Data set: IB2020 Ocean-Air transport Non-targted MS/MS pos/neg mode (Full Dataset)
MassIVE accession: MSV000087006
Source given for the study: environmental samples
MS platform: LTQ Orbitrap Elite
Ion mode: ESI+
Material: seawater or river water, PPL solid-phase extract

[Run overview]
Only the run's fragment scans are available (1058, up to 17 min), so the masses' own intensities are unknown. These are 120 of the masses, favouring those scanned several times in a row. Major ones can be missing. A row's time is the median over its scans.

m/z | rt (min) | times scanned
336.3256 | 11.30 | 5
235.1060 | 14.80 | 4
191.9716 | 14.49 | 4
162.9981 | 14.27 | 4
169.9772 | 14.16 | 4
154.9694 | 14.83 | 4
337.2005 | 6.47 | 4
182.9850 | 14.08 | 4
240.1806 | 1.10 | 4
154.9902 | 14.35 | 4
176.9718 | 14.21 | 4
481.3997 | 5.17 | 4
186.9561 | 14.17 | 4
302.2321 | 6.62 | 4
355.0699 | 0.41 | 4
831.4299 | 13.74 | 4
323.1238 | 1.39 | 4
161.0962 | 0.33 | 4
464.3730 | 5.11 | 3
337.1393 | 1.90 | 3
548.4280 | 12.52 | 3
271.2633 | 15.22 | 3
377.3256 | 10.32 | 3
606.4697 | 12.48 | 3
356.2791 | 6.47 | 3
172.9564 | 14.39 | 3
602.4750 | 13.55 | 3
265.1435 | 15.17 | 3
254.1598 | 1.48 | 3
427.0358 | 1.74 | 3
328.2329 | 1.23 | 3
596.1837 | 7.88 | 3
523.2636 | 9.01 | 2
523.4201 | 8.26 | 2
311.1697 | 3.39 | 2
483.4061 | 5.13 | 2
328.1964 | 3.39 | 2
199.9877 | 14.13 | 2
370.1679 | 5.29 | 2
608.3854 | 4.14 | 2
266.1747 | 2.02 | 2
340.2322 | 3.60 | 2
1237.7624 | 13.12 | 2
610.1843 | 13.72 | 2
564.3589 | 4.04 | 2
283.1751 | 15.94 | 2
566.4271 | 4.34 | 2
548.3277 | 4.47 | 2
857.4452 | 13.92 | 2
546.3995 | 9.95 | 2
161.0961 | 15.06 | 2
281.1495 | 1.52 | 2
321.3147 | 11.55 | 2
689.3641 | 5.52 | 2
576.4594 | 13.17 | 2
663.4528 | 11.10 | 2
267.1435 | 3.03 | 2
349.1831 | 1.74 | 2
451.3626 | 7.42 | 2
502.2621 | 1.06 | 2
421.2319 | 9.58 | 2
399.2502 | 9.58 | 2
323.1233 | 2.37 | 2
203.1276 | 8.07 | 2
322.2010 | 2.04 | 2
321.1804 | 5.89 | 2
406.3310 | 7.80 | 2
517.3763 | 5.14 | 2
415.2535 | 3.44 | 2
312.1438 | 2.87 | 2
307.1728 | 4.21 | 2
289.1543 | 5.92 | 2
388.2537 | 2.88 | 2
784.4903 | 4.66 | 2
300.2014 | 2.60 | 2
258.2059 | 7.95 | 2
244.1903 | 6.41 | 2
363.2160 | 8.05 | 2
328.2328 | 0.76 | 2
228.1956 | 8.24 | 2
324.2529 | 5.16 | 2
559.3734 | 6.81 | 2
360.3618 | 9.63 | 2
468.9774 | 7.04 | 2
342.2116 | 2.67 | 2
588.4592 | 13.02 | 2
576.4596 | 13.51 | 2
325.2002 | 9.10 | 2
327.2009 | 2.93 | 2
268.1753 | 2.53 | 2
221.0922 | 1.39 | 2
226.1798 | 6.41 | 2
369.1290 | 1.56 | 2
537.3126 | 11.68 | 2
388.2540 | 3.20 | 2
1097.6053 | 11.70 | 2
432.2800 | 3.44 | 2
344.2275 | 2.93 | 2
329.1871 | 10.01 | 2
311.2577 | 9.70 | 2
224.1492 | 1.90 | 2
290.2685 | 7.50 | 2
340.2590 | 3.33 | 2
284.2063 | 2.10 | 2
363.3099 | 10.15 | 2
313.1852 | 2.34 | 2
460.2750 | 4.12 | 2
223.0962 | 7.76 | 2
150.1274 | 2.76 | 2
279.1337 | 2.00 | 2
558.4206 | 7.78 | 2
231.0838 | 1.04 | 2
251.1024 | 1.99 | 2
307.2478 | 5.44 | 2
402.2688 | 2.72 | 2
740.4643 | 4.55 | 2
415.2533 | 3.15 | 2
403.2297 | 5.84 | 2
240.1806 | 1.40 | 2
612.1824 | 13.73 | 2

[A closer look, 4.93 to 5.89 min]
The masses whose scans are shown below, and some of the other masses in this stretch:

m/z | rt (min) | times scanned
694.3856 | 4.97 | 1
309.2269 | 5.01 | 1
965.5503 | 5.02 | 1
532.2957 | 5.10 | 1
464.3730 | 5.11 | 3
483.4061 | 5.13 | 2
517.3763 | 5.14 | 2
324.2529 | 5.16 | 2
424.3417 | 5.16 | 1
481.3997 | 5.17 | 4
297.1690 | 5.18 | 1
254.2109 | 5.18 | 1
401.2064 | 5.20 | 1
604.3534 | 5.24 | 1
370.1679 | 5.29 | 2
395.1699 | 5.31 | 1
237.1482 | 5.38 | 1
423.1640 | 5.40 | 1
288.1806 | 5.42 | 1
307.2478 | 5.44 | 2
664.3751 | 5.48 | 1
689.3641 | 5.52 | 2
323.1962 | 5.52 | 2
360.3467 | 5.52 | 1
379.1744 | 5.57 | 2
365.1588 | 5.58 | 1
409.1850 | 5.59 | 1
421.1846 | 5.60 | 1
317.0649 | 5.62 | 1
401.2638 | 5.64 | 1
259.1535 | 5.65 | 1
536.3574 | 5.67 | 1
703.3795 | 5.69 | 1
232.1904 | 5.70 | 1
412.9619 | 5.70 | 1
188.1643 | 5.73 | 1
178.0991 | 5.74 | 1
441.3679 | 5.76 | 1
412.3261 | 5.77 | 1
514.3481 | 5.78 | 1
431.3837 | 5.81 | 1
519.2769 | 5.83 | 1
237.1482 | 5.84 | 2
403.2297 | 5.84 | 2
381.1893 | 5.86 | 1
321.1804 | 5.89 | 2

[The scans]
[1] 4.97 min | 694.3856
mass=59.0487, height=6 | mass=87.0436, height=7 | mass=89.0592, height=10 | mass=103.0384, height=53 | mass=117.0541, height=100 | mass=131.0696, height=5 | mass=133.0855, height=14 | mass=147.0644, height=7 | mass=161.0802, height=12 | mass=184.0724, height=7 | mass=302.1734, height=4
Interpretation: [M+NH4]+ of C29H56O17; best candidate, uncertain: COC(=O)COCCOCCOCCOCCOCCOCCOCCOCCOCCOCCOCCOCCOCC(=O)O. (p = 0.61).
Peak assignments:
- 302.1734: C18H24NO3+
- 161.0802: C7H13O4+
- 147.0644: C6H11O4+
- 133.0855: C6H13O3+
- 131.0696: C6H11O3+
- 117.0541: C5H9O3+
- 103.0384: C4H7O3+
- 89.0592: C4H9O2+
- 87.0436: C4H7O2+
- 59.0487: C3H7O+
Chance of each structure for C29H56O17 [M+NH4]+:
- COC(=O)COCCOCCOCCOCCOCCOCCOCCOCCOCCOCCOCCOCCOCC(=O)O, p=61%
- something else, p=39%

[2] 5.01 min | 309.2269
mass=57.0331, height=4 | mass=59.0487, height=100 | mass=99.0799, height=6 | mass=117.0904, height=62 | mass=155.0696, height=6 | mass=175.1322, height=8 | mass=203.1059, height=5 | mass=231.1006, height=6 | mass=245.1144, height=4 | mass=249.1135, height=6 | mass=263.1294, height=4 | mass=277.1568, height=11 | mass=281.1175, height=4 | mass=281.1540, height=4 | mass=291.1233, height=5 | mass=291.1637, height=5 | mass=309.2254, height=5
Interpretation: [M+H]+ of C15H32O6; probably PPG (5), CC(O)COC(C)COC(C)COC(C)COC(C)CO or a near isomer. This scan alone may not settle the call. (p = 0.70).
Peak assignments:
- 309.2254: C15H33O6+ precursor
- 175.1322: C9H19O3+ loss of C6H14O3
- 155.0696: C8H11O3+
- 117.0904: C6H13O2+ loss of C9H20O4
- 99.0799: C6H11O+
- 59.0487: C3H7O+
- 57.0331: C3H5O+
Chance of each structure for C15H32O6 [M+H]+:
- PPG (5), CC(O)COC(C)COC(C)COC(C)COC(C)CO, p=43%
- CC(O)COC(C)COCC(C)OCC(C)OCC(C)O, p=7%
- something else, p=50%

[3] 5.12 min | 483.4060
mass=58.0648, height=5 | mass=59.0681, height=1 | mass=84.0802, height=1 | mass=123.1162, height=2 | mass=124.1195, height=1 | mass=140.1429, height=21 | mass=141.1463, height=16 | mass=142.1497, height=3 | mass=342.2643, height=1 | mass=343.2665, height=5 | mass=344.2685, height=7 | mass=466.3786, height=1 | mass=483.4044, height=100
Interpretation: Ion formula probably C28H53N2O4+. What was isolated is the M+2 isotope of that ion.

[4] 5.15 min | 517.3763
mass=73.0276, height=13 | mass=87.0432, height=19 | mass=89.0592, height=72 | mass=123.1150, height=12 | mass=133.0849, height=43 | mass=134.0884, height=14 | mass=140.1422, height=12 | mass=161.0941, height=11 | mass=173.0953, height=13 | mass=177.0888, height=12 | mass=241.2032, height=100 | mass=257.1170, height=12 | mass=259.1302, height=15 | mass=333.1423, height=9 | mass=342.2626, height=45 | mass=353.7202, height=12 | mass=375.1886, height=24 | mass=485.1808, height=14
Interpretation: By mass alone: 140.1422 C9H18N+, 133.0849 C6H13O3+, 89.0592 C4H9O2+, 87.0432 C4H7O2+, 73.0276 C3H5O2+. Possible markers: 133.0849 (polyethylene glycol unit), 89.0592 (polyethylene glycol unit). Formula: undetermined. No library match.

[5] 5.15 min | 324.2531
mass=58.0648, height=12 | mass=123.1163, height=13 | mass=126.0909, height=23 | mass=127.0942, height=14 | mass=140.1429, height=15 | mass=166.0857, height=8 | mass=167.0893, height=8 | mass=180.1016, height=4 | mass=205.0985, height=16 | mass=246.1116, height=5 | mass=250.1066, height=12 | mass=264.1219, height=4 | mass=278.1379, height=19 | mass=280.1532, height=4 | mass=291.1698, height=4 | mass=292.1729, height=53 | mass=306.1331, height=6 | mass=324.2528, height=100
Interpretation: Composition C19H34NO3+; not identified further. This scan alone may not settle the call.

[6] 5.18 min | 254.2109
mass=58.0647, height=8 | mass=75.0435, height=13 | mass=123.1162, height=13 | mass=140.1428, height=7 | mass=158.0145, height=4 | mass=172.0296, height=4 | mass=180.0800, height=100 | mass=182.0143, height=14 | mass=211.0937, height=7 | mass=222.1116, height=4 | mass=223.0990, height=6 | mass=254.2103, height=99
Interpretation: By mass alone: 140.1428 C9H18N+, 123.1162 C9H15+, 75.0435 C3H7O2+, 58.0647 C3H8N+. Formula: undetermined. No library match.

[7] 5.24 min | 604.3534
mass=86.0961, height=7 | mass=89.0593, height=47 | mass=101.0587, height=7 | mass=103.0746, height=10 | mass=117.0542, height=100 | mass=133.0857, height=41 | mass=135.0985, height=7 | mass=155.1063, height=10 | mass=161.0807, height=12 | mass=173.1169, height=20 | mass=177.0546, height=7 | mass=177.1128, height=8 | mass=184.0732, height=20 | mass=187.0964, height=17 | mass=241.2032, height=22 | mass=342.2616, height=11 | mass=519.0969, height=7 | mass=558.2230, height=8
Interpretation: Composition C26H54NO14+; not identified further. This scan alone may not settle the call. (p = 0.93).
Peak assignments:
- 187.0964: C9H15O4+
- 177.0546: C10H9O3+
- 173.1169: C9H17O3+
- 161.0807: C7H13O4+
- 155.1063: C9H15O2+
- 133.0857: C6H13O3+
- 117.0542: C5H9O3+
- 103.0746: C5H11O2+
- 101.0587: C5H9O2+
- 89.0593: C4H9O2+

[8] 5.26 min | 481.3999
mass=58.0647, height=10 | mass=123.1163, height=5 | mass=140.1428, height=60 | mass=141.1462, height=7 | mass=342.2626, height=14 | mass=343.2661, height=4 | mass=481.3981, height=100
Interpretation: C28H53N2O4+; most likely C28H52N2O4 as [M+H]+. No structure assigned. (p = 0.99).
Peak assignments:
- 481.3981: C28H53N2O4+ precursor
- 342.2626: C19H36NO4+ loss of C9H17N
- 140.1428: C9H18N+
- 123.1163: C9H15+
- 58.0647: C3H8N+

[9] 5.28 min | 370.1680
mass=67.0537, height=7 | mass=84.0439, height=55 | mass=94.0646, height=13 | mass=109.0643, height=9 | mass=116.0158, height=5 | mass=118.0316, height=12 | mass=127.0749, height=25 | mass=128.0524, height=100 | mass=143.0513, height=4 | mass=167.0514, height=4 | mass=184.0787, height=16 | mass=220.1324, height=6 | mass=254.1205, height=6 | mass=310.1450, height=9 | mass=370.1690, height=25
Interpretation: C18H28NO5S+; most likely C18H27NO5S as [M+H]+. No structure assigned. (p = 0.84).
Peak assignments:
- 370.1690: C18H28NO5S+ precursor
- 310.1450: C16H24NO3S+ loss of C2H4O2
- 254.1205: C13H20NO2S+ loss of C5H8O3
- 220.1324: C13H18NO2+ loss of C5H10O3S
- 184.0787: C9H14NOS+ loss of C9H14O4
- 167.0514: C9H11OS+
- 143.0513: C7H11OS+
- 128.0524: C6H10NS+
- 127.0749: C7H11O2+
- 118.0316: C4H8NOS+
- 116.0158: C4H6NOS+
- 109.0643: C7H9O+
- 94.0646: C6H8N+
- 84.0439: C4H6NO+
- 67.0537: C5H7+

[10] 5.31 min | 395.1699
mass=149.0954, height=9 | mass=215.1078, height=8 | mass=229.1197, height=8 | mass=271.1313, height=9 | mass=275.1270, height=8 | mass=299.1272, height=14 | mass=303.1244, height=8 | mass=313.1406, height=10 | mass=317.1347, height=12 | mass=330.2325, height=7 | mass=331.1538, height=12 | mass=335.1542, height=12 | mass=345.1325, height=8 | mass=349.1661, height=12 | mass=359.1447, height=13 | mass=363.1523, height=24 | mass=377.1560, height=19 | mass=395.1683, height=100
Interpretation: Composition C20H27O8+; not identified further.

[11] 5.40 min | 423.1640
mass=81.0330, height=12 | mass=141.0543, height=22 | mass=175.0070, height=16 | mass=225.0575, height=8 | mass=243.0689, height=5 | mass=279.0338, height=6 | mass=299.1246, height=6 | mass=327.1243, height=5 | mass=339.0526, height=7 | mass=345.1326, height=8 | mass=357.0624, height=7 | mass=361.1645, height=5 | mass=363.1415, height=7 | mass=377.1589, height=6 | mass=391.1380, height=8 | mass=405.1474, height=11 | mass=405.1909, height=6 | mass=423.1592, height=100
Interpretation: Losses from the precursor: C2H4O2 to 363.1415. By mass alone: 141.0543 C7H9O3+, 81.0330 C5H5O+. Formula: undetermined. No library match.

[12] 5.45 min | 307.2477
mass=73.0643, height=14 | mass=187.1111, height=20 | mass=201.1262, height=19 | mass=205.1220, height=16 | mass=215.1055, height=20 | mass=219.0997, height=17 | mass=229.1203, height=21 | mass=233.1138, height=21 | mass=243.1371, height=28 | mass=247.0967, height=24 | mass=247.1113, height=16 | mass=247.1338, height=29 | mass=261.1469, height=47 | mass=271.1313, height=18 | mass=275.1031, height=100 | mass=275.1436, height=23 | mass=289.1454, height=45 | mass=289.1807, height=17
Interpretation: Ion formula probably C16H35O5+. This spectrum alone may not be enough to confirm it.

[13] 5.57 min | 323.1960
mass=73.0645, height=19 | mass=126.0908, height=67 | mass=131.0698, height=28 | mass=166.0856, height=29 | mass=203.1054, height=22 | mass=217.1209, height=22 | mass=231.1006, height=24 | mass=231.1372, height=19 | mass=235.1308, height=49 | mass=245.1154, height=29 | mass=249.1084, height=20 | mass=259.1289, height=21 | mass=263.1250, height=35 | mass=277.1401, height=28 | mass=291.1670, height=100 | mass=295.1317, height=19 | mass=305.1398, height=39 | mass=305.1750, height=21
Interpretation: Ion formula probably C17H27N2O4+. (p = 0.59).
Peak assignments:
- 245.1154: C15H17O3+
- 235.1308: C14H19O3+ loss of C3H8N2O
- 231.1372: C15H19O2+ loss of C2H8N2O2
- 231.1006: C14H15O3+
- 217.1209: C14H17O2+ loss of C3H10N2O2
- 203.1054: C13H15O2+ loss of C4H12N2O2
- 166.0856: C9H12NO2+ loss of C8H15NO2
- 131.0698: C6H11O3+ loss of C11H16N2O
- 126.0908: C7H12NO+ loss of C10H15NO3
- 73.0645: C4H9O+

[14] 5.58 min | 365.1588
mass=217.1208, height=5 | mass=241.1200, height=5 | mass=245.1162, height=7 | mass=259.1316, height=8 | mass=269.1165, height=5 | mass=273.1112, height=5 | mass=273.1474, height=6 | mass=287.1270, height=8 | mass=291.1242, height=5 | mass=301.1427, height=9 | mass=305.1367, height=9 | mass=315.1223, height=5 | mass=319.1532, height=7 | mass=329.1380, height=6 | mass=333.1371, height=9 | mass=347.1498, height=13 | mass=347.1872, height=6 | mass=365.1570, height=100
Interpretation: C19H25O7+; most likely C19H24O7 as [M+H]+. No structure assigned. (p = 0.92).
Peak assignments:
- 365.1570: C19H25O7+ precursor
- 319.1532: C18H23O5+ loss of CH2O2
- 305.1367: C17H21O5+ loss of C2H4O2
- 301.1427: C18H21O4+ loss of CH2O2 + H2O
- 287.1270: C17H19O4+ loss of C2H6O3
- 273.1474: C17H21O3+ loss of C2H4O4
- 273.1112: C16H17O4+ loss of C3H8O3
- 269.1165: C17H17O3+
- 259.1316: C16H19O3+ loss of C3H6O4
- 245.1162: C15H17O3+ loss of C4H8O4
- 217.1208: C14H17O2+ loss of C5H8O5

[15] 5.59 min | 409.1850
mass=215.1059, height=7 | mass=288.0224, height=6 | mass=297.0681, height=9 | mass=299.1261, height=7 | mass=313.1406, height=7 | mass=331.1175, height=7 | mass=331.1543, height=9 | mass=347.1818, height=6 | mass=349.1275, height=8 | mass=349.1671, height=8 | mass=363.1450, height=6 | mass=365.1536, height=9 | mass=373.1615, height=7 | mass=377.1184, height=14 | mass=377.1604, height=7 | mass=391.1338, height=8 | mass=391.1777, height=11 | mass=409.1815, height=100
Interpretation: Ion formula probably C21H29O8+.

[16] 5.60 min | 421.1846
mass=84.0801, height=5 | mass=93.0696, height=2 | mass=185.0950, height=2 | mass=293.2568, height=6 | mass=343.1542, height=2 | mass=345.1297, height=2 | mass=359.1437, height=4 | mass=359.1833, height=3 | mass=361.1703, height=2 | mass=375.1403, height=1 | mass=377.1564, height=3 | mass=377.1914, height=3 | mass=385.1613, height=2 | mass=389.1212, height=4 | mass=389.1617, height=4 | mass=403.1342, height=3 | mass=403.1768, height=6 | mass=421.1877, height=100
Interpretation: Losses from the precursor: 2 H2O to 385.1613, C2H6O to 375.1403. By mass alone: 93.0696 C7H9+, 84.0801 C5H10N+. Possible markers: 84.0801 (lysine or pipecolate immonium). Formula: undetermined. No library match.

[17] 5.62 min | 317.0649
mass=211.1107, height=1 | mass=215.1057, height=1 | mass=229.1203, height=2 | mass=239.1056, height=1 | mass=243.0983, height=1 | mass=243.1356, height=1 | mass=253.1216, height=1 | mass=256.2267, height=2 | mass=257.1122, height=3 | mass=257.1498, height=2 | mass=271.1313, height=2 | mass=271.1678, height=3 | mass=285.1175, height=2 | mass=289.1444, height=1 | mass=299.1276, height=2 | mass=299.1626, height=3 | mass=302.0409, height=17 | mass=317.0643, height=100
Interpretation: Composition C16H13O7+; not identified further.

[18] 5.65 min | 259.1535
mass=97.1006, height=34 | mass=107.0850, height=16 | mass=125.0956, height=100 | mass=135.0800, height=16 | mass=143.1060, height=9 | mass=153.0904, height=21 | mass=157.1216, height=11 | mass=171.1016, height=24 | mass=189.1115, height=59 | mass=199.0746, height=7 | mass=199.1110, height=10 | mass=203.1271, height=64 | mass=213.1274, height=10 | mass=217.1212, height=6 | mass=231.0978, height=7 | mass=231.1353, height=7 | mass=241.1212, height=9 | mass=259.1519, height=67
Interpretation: C13H23O5+; most likely C13H22O5 as [M+H]+. No structure assigned. (p = 0.70).
Peak assignments:
- 259.1519: C13H23O5+ precursor
- 203.1271: C10H19O4+ loss of C3H4O
- 189.1115: C9H17O4+ loss of C4H6O
- 171.1016: C9H15O3+ loss of C4H8O2
- 157.1216: C9H17O2+ loss of C4H6O3
- 153.0904: C9H13O2+ loss of C4H10O3
- 143.1060: C8H15O2+ loss of C5H8O3
- 135.0800: C9H11O+
- 125.0956: C8H13O+ loss of C5H10O4
- 107.0850: C8H11+ loss of C5H12O5
- 97.1006: C7H13+ loss of C6H10O5

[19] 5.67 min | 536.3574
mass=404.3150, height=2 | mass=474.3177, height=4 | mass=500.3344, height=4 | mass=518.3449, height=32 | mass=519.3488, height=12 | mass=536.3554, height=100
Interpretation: Ion formula probably C30H50NO7+. (p = 0.83).
Peak assignments:
- 536.3554: C30H50NO7+ precursor
- 518.3449: C30H48NO6+ loss of H2O
- 500.3344: C30H46NO5+ loss of 2 H2O
- 474.3177: C28H44NO5+ loss of C2H6O2
- 404.3150: C25H42NO3+ loss of C5H8O4

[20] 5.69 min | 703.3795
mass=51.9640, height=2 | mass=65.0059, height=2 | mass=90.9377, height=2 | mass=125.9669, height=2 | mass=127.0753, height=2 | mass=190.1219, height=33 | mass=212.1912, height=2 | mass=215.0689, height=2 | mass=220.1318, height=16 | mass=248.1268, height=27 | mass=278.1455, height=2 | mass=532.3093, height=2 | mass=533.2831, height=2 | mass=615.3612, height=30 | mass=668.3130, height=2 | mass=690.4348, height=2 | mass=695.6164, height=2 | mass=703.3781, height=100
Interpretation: Tentative formulas, best first: C37H55N2O11+ 0.27. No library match.

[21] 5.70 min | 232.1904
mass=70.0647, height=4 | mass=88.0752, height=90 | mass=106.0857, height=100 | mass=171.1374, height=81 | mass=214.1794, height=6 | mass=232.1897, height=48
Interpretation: [M+H]+ of C12H25NO3, probably N,N-bis(2-hydroxyethyl)octanamide, CCCCCCCC(=O)N(CCO)CCO. (p = 0.78).
Peak assignments:
- 232.1897: C12H26NO3+ precursor
- 214.1794: C12H24NO2+ loss of H2O
- 171.1374: C10H19O2+ loss of C2H7NO
- 106.0857: C4H12NO2+ loss of C8H14O
- 88.0752: C4H10NO+ loss of C8H16O2
- 70.0647: C4H8N+ loss of C8H18O3
Chance of each structure for C12H25NO3 [M+H]+:
- N,N-bis(2-hydroxyethyl)octanamide, CCCCCCCC(=O)N(CCO)CCO, p=78%
- something else, p=22%

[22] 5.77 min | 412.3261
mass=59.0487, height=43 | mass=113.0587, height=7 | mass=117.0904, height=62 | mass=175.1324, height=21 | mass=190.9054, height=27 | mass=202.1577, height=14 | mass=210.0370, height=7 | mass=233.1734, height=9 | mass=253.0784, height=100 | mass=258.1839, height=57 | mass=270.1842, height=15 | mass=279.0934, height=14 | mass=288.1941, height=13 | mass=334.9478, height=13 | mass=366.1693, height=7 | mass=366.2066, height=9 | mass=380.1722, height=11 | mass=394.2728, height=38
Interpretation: Composition C20H46NO7+; not identified further. This scan alone may not settle the call.

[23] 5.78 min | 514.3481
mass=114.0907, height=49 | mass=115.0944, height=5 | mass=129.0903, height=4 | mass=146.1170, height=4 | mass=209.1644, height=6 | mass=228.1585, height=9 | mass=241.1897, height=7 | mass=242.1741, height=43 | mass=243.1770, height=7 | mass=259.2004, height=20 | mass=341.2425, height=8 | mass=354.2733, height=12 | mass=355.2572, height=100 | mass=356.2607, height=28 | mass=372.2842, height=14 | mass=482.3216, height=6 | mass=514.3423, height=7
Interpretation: [M+H]+ of C26H47N3O7, probably COC(=O)CCCCCNC(=O)CCCCCNC(=O)CCCCCNC(=O)CCCCC(=O)OC. (p = 0.73).
Peak assignments:
- 514.3423: C26H48N3O7+ precursor
- 482.3216: C25H44N3O6+ loss of CH4O
- 372.2842: C19H38N3O4+ loss of C7H10O3
- 355.2572: C19H35N2O4+ loss of C7H13NO3
- 354.2733: C19H36N3O3+ loss of C7H12O4
- 341.2425: C18H33N2O4+ loss of C8H15NO3
- 259.2004: C13H27N2O3+
- 242.1741: C13H24NO3+
- 241.1897: C13H25N2O2+
- 228.1585: C12H22NO3+
- 209.1644: C12H21N2O+
- 146.1170: C7H16NO2+
- 129.0903: C7H13O2+
- 114.0907: C6H12NO+
Chance of each structure for C26H47N3O7 [M+H]+:
- COC(=O)CCCCCNC(=O)CCCCCNC(=O)CCCCCNC(=O)CCCCC(=O)OC, p=73%
- something else, p=27%

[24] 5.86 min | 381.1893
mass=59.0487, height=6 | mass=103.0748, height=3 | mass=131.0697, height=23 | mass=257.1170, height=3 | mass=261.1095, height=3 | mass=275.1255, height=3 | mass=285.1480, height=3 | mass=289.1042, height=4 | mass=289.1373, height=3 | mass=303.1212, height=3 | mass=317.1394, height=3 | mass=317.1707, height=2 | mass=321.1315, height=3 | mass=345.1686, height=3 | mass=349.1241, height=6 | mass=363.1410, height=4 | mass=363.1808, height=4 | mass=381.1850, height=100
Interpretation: C18H30NaO7+; most likely C18H30O7 as [M+Na]+. No structure assigned. This scan alone may not settle the call. (p = 0.81).
Peak assignments:
- 381.1850: C18H30NaO7+ precursor
- 317.1707: C17H26NaO4+ loss of CH2O2 + H2O
- 275.1255: C16H19O4+
- 131.0697: C6H11O3+
- 103.0748: C5H11O2+
- 59.0487: C3H7O+

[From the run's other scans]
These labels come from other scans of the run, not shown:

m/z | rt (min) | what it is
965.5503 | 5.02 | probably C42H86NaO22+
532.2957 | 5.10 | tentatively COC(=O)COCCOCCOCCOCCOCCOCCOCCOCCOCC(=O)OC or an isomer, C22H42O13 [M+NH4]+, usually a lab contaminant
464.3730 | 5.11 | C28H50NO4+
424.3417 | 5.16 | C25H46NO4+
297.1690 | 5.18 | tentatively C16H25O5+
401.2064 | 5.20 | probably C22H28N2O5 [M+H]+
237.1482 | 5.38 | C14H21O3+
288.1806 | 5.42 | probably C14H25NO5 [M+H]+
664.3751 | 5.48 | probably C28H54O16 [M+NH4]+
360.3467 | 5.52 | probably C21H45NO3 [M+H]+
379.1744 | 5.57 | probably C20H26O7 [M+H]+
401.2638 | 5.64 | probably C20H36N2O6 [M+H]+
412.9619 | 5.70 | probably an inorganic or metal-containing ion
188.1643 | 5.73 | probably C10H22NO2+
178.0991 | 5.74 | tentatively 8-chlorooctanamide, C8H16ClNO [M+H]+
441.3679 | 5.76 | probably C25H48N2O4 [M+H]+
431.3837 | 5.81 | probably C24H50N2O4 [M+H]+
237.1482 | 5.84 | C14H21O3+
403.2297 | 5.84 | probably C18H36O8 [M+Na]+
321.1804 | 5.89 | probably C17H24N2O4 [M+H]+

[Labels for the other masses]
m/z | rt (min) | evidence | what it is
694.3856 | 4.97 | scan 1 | tentatively COC(=O)COCCOCCOCCOCCOCCOCCOCCOCCOCCOCCOCCOCCOCC(=O)O, C29H56O17 [M+NH4]+, usually a lab contaminant
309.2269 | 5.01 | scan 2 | likely PPG (5) or an isomer, C15H32O6 [M+H]+, usually a lab contaminant
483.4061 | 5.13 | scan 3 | perhaps an isotope peak of C28H53N2O4+
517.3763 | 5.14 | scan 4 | not assigned
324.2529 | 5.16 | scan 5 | probably C19H34NO3+
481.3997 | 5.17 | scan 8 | probably C28H52N2O4 [M+H]+
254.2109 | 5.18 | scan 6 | not assigned
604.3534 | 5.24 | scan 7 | probably C26H54NO14+
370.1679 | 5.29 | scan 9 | probably C18H27NO5S [M+H]+
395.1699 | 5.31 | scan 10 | probably C20H27O8+
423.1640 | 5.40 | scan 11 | not assigned
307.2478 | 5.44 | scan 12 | tentatively C16H35O5+
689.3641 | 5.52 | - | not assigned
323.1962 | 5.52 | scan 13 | tentatively C17H27N2O4+
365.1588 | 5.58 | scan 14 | probably C19H24O7 [M+H]+
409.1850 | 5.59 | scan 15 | tentatively C21H29O8+
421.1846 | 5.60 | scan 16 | not assigned
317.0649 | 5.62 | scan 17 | probably C16H13O7+
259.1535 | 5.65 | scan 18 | probably C13H22O5 [M+H]+
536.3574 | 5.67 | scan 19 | tentatively C30H50NO7+
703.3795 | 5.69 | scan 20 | not assigned
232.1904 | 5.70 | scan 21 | likely N,N-bis(2-hydroxyethyl)octanamide, C12H25NO3 [M+H]+, usually a lab contaminant
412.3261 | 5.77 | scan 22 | probably C20H46NO7+
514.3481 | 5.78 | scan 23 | likely COC(=O)CCCCCNC(=O)CCCCCNC(=O)CCCCCNC(=O)CCCCC(=O)OC, C26H47N3O7 [M+H]+, usually a lab contaminant
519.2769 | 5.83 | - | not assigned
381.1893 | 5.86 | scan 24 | probably C18H30O7 [M+Na]+